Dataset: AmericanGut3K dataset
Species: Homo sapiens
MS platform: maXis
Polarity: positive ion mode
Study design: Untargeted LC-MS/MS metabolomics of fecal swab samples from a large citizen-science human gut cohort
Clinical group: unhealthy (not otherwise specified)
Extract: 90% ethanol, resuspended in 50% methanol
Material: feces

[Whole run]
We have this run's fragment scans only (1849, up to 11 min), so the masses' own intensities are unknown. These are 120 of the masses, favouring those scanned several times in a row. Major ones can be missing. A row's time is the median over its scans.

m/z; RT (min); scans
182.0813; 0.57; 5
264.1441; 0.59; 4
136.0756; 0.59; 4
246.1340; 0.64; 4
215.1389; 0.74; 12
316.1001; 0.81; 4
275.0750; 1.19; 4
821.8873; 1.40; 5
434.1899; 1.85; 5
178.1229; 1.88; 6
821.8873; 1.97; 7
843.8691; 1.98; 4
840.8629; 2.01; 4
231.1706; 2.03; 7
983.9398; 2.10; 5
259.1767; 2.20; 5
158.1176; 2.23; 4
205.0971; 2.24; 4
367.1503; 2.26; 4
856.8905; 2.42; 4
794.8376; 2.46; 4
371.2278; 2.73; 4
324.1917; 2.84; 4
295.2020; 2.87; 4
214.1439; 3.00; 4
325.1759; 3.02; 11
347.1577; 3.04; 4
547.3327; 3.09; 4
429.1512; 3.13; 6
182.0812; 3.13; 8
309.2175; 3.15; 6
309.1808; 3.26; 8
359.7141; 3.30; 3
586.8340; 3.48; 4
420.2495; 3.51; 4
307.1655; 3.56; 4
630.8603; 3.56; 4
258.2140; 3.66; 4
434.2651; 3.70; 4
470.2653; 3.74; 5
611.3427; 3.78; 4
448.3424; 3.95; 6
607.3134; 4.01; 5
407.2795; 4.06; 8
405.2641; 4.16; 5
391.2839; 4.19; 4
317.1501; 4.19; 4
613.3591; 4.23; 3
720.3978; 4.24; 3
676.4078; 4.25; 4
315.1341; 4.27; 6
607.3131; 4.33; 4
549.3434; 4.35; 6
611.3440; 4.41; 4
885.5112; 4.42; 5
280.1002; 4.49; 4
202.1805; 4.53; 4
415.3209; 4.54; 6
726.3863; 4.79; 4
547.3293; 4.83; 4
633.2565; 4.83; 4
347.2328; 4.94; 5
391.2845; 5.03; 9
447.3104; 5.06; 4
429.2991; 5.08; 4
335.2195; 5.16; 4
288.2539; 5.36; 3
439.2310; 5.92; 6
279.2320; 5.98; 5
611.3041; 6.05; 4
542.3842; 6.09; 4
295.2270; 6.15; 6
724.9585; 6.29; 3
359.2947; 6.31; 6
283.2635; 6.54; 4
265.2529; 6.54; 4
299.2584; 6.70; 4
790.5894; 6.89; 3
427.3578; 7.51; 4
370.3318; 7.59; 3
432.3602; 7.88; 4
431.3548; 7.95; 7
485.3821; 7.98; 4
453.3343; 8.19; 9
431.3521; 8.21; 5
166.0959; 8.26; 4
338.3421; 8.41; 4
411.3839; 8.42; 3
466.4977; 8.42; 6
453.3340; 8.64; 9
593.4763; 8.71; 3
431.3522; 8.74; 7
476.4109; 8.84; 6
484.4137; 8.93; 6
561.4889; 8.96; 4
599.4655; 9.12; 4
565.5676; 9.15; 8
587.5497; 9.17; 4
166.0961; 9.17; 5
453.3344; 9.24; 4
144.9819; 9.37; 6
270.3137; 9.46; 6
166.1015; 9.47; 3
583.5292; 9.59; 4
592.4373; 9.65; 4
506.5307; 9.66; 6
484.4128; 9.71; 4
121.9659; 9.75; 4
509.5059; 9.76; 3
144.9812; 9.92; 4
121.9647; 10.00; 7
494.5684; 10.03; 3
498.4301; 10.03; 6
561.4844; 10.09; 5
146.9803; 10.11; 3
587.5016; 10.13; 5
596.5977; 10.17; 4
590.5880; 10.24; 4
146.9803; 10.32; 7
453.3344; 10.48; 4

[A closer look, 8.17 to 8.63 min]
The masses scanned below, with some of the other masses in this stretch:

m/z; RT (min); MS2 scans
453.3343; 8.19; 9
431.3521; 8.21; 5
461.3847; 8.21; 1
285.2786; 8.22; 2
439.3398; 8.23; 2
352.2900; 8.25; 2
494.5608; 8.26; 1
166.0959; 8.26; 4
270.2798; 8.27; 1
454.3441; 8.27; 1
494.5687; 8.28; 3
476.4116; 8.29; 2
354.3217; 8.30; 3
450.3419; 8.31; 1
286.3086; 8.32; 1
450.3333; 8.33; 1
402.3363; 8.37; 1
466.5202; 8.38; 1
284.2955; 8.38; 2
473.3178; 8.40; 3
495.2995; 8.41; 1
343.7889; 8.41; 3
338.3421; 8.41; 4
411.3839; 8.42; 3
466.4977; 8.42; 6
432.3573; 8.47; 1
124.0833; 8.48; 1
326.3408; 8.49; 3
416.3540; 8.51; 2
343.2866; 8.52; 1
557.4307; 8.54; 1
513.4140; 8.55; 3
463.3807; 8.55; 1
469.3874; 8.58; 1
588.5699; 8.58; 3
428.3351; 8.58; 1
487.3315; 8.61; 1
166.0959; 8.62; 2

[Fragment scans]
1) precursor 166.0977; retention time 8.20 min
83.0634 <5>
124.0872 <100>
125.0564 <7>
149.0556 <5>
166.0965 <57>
Ion C8H12N3O+, likely [M+H]+ of C8H11N3O; structure open. (p = 0.91).
Annotated peaks: 124.0872 = C6H10N3+ | 166.0965 = C8H12N3O+ (precursor)
Candidates for C8H11N3O [M+H]+, with the chance of each: CC(=O)Nc1ccc(C)c(N)n1 (in silico), p=0.09 | CC(=O)Nc1nc(N)ccc1C (in silico), p=0.04 | CC(=O)Nc1cc(C)cc(N)n1 (in silico), p=0.04 | not listed, p=0.83

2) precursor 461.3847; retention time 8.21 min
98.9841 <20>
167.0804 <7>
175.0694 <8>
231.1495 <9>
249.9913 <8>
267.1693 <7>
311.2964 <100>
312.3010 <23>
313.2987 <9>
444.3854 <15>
Ion formula probably C26H53O6+. This scan alone may not settle the call.

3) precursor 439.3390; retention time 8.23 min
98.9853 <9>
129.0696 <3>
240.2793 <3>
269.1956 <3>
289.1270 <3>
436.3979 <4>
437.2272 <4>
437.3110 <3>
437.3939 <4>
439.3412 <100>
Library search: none. Formula: undetermined. Small ions: 129.0696 C10H9+.

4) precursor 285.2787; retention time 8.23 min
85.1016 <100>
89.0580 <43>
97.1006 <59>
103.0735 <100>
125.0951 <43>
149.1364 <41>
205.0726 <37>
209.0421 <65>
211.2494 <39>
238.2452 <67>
Tentatively the lipid FA 18:0 (C18H36O2, [M+H]+).

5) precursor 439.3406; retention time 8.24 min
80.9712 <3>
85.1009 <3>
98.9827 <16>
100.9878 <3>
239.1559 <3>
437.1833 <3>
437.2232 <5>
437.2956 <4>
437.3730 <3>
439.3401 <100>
Ion formula probably C24H48NaO5+. Another ion of the same compound would help confirm this.

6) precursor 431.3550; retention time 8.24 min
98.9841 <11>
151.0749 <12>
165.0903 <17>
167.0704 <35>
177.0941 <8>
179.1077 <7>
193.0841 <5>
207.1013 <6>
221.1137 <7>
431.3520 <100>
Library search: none. Ranked ion formulas (unconfirmed): C25H51O3S+, score 0.22. Small ions: 167.0704 C9H11O3+.

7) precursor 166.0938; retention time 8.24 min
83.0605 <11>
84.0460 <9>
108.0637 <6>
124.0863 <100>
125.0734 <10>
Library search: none. Formula: undetermined. Small ions: 124.0863 C6H10N3+, 83.0605 C4H7N2+.

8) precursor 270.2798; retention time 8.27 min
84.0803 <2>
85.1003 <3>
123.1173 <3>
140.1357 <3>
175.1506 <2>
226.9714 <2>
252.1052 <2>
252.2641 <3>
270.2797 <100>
Ion formula probably C17H36NO+.

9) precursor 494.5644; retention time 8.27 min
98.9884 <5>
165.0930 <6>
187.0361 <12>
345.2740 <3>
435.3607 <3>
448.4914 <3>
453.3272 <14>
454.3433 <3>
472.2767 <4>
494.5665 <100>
Ion formula probably C34H72N+. This scan alone may not settle the call.

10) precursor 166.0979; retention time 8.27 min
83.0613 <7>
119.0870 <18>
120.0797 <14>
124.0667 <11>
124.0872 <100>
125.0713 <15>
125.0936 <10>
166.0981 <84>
Ion C8H12N3O+, likely [M+H]+ of C8H11N3O; structure open. (p = 0.83).
Annotated peaks: 124.0872 = C6H10N3+ | 125.0713 = C6H9N2O+ | 166.0981 = C8H12N3O+ (precursor)

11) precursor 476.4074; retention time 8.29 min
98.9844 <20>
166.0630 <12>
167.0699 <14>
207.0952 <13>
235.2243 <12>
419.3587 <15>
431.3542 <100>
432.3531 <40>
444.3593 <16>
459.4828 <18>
Ion formula probably C28H55NNaO3+. Another ion of the same compound would help confirm this.

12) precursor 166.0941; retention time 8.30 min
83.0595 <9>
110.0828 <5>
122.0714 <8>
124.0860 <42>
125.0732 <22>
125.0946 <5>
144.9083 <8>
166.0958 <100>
Ion formula probably C6H13N3NaO+. This scan alone may not settle the call. (p = 0.66).
Annotated peaks: 83.0595 = C4H7N2+ | 124.0860 = C6H10N3+ | 166.0958 = C6H13N3NaO+ (precursor)

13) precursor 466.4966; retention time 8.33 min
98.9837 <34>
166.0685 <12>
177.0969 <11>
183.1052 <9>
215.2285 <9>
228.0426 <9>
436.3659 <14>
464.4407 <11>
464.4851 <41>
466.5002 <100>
Ion formula probably C31H64NO+. This scan alone may not settle the call.

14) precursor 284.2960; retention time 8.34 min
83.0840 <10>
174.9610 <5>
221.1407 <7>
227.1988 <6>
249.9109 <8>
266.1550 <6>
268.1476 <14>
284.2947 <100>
Composition C18H38NO+; not identified further. This scan alone may not settle the call.

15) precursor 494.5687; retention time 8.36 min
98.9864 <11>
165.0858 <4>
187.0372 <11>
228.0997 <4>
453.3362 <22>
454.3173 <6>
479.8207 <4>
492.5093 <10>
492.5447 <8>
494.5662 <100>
Ion formula probably C34H72N+. This scan alone may not settle the call.

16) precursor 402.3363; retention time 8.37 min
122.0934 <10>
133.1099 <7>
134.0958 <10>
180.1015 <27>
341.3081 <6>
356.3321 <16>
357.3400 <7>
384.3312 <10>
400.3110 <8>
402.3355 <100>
Ion formula probably C26H44NO2+.

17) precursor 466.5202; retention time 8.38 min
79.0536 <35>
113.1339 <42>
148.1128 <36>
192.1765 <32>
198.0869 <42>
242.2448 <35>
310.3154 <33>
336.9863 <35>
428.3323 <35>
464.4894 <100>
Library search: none. Formula: undetermined. Small ions: 79.0536 C6H7+.

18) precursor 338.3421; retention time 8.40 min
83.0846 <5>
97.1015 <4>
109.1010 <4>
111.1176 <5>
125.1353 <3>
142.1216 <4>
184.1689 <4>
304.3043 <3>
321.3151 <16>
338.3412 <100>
Ion C22H44NO+, likely [M+H]+ of C22H43NO; structure open. (p = 0.93).
Annotated peaks: 83.0846 = C6H11+ | 97.1015 = C7H13+ | 109.1010 = C8H13+ | 142.1216 = C8H16NO+ | 184.1689 = C11H22NO+ | 321.3151 = C22H41O+ | 338.3412 = C22H44NO+ (precursor)

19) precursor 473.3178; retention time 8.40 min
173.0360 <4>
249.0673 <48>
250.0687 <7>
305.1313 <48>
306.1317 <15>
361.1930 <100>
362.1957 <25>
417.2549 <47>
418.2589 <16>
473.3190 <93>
Ion C29H46O3P+, likely [M+H]+ of C29H45O3P; structure open. (p = 0.93).
Annotated peaks: 173.0360 = C7H10O3P+ | 249.0673 = C13H14O3P+ | 361.1930 = C21H30O3P+ | 417.2549 = C25H38O3P+ | 473.3190 = C29H46O3P+ (precursor)
Candidates for C29H45O3P [M+H]+, with the chance of each: CC(C)(C)c1ccc(OP(C)(=O)Oc2ccc(C(C)(C)C)cc2C(C)(C)C)c(C(C)(C)C)c1, p=0.25 | bis(2,4-ditert-butylphenyl) methyl phosphite, COP(Oc1ccc(C(C)(C)C)cc1C(C)(C)C)Oc1ccc(C(C)(C)C)cc1C(C)(C)C, p=0.14 | Cc1cc(C(C)(C)C)c(OP(O)Oc2ccc(C(C)(C)C)cc2C(C)(C)C)c(C(C)(C)C)c1, p=0.11 | not listed, p=0.50

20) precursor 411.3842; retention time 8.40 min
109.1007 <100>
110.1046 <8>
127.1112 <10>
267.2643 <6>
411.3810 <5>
Ion C26H51O3+, likely [M+H]+ of C26H50O3; structure open. This scan alone may not settle the call. (p = 0.70).
Annotated peaks: 109.1007 = C8H13+ | 127.1112 = C8H15O+ | 411.3810 = C26H51O3+ (precursor)
Candidates for C26H50O3 [M+H]+, with the chance of each: 4-(oxolan-2-yl)butan-2-yl octadecanoate, CCCCCCCCCCCCCCCCCC(=O)OC(C)CCC1CCCO1, p=0.11 | not listed, p=0.89

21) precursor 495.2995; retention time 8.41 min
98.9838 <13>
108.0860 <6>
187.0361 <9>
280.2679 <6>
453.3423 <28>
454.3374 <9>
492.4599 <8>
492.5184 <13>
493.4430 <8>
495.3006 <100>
Comes out with scan 19, and the two masses fit one molecule, C29H45O3P, as [M+H]+ there and [M+Na]+ here. So this ion is probably C29H45NaO3P+.

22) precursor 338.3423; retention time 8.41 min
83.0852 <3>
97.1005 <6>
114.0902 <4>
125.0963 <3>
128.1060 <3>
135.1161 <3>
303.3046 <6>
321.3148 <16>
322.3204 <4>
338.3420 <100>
Tentatively the lipid FA 22:1 amide (C22H43NO, [M+H]+). (p = 0.51).
Annotated peaks: 83.0852 = C6H11+ | 97.1005 = C7H13+ | 114.0902 = C6H12NO+ | 125.0963 = C8H13O+ | 128.1060 = C7H14NO+ | 135.1161 = C10H15+ | 303.3046 = C22H39+ | 321.3148 = C22H41O+ | 338.3420 = C22H44NO+ (precursor)

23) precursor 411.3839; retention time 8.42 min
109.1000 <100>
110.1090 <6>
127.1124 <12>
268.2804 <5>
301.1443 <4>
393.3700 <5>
Composition C26H51O3+; not identified further. This scan alone may not settle the call.

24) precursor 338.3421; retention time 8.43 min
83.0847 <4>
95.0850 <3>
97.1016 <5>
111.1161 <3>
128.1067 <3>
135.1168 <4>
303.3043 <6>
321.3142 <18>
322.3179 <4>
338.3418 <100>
Tentatively the lipid FA 22:1 amide (C22H43NO, [M+H]+). (p = 0.51).
Annotated peaks: 83.0847 = C6H11+ | 95.0850 = C7H11+ | 97.1016 = C7H13+ | 111.1161 = C8H15+ | 128.1067 = C7H14NO+ | 135.1168 = C10H15+ | 303.3043 = C22H39+ | 321.3142 = C22H41O+ | 338.3418 = C22H44NO+ (precursor)

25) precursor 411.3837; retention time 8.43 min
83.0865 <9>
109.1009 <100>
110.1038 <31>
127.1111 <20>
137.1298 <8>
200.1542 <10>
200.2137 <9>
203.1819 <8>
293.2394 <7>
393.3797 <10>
Ion C26H51O3+, likely [M+H]+ of C26H50O3; structure open. This scan alone may not settle the call. (p = 0.72).
Annotated peaks: 109.1009 = C8H13+ | 127.1111 = C8H15O+

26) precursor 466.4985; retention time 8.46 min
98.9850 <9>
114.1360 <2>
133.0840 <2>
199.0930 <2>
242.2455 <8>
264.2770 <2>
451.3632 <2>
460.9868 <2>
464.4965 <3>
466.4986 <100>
Ion formula probably C31H64NO+. This scan alone may not settle the call.

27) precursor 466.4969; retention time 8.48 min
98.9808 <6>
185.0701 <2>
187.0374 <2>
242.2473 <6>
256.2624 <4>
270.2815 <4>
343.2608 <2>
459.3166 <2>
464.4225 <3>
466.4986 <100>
Ion formula probably C31H64NO+. This scan alone may not settle the call.

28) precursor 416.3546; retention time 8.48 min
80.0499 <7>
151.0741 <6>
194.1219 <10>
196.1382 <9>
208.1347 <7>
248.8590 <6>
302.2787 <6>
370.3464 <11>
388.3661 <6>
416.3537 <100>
Ion formula probably C27H46NO2+. This scan alone may not settle the call.

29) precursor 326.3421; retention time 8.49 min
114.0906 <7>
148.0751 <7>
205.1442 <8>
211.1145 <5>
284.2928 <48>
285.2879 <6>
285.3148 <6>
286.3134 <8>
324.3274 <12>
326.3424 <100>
Ion formula probably C21H44NO+.

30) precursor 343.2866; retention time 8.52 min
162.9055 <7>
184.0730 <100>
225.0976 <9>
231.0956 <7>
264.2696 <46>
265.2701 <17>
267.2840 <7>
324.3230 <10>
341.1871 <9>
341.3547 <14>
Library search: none. Formula: undetermined.

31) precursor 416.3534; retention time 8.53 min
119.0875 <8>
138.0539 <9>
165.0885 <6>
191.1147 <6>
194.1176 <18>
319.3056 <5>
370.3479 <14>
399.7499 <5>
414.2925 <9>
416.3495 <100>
Ion formula probably C27H46NO2+.

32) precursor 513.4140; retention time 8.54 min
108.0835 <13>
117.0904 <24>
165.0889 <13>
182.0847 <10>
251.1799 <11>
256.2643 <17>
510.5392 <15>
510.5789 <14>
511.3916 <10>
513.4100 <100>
Ion formula probably C28H58NaO6+. Another ion of the same compound would help confirm this.

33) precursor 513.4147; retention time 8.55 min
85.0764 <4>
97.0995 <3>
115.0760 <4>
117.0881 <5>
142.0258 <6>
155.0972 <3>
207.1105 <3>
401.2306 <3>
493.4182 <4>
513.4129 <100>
Ion formula probably C30H57O6+.

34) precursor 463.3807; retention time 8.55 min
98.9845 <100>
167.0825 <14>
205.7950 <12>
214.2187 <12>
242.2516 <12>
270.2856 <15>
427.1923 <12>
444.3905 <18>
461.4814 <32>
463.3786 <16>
Ion formula probably C29H51O4+. This scan alone may not settle the call. Some main peaks are unassigned, so the spectrum may be mixed.

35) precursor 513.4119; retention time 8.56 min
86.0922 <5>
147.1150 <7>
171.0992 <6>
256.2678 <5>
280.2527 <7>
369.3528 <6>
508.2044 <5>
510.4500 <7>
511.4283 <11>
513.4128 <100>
Ion formula probably C28H58NaO6+. Another ion of the same compound would help confirm this.

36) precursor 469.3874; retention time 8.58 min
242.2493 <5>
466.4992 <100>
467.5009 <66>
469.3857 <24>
Ion formula probably C26H54NaO5+. Another ion of the same compound would help confirm this. Some main peaks are unassigned, so the spectrum may be mixed.

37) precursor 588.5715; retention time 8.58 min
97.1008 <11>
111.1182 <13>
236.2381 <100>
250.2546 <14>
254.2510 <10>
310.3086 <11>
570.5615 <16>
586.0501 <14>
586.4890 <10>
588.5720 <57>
Ion formula probably C39H74NO2+.

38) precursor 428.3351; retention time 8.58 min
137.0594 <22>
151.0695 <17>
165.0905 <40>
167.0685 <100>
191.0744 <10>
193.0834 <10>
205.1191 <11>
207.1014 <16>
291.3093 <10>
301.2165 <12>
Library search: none. Formula: undetermined.

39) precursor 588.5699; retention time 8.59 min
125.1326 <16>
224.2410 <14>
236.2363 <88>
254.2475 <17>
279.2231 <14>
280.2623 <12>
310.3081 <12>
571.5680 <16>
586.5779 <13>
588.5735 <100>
Ion formula probably C39H74NO2+. This scan alone may not settle the call. (p = 0.81).
Annotated peaks: 125.1326 = C9H17+ | 236.2363 = C16H30N+ | 254.2475 = C16H32NO+ | 280.2623 = C18H34NO+ | 571.5680 = C39H73NO+• | 588.5735 = C39H74NO2+ (precursor)

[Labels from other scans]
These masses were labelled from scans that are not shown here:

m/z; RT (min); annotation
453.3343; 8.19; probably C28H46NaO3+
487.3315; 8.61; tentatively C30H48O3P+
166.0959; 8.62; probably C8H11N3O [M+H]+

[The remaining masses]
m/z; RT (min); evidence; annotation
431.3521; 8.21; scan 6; not assigned
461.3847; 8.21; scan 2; tentatively C26H53O6+
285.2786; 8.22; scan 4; tentatively FA 18:0, C18H36O2 [M+H]+
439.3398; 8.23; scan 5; tentatively C24H48NaO5+
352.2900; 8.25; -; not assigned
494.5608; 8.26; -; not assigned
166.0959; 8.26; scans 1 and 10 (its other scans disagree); probably C8H11N3O [M+H]+
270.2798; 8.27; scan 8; tentatively C17H36NO+
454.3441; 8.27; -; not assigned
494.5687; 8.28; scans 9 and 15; tentatively C34H72N+
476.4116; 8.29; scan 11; tentatively C28H55NNaO3+
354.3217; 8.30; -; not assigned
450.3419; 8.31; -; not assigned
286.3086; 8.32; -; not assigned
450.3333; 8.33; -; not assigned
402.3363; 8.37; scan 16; tentatively C26H44NO2+
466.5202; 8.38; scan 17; not assigned
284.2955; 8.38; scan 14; probably C18H38NO+
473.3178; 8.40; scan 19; probably C29H45O3P [M+H]+
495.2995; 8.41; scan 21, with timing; probably [M+Na]+ of the molecule that gives 473.3178 (C29H45O3P)
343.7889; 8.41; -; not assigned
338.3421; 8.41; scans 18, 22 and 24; tentatively FA 22:1 amide, C22H43NO [M+H]+, usually a lab contaminant
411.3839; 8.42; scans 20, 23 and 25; probably C26H50O3 [M+H]+
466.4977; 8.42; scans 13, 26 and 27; tentatively C31H64NO+
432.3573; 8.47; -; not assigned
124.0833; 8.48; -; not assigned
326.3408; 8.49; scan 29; tentatively C21H44NO+
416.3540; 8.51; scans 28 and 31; tentatively C27H46NO2+
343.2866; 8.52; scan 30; not assigned
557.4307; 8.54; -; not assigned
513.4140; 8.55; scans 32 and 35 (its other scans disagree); tentatively C28H58NaO6+
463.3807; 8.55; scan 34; tentatively C29H51O4+ (the spectrum may be mixed)
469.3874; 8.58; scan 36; tentatively C26H54NaO5+ (the spectrum may be mixed)
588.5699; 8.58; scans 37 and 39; tentatively C39H74NO2+
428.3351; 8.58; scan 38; not assigned

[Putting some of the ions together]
- At 8.40 min, 2 masses probably come from one molecule, C29H45O3P: 473.3178 [M+H]+ and 495.2995 [M+Na]+.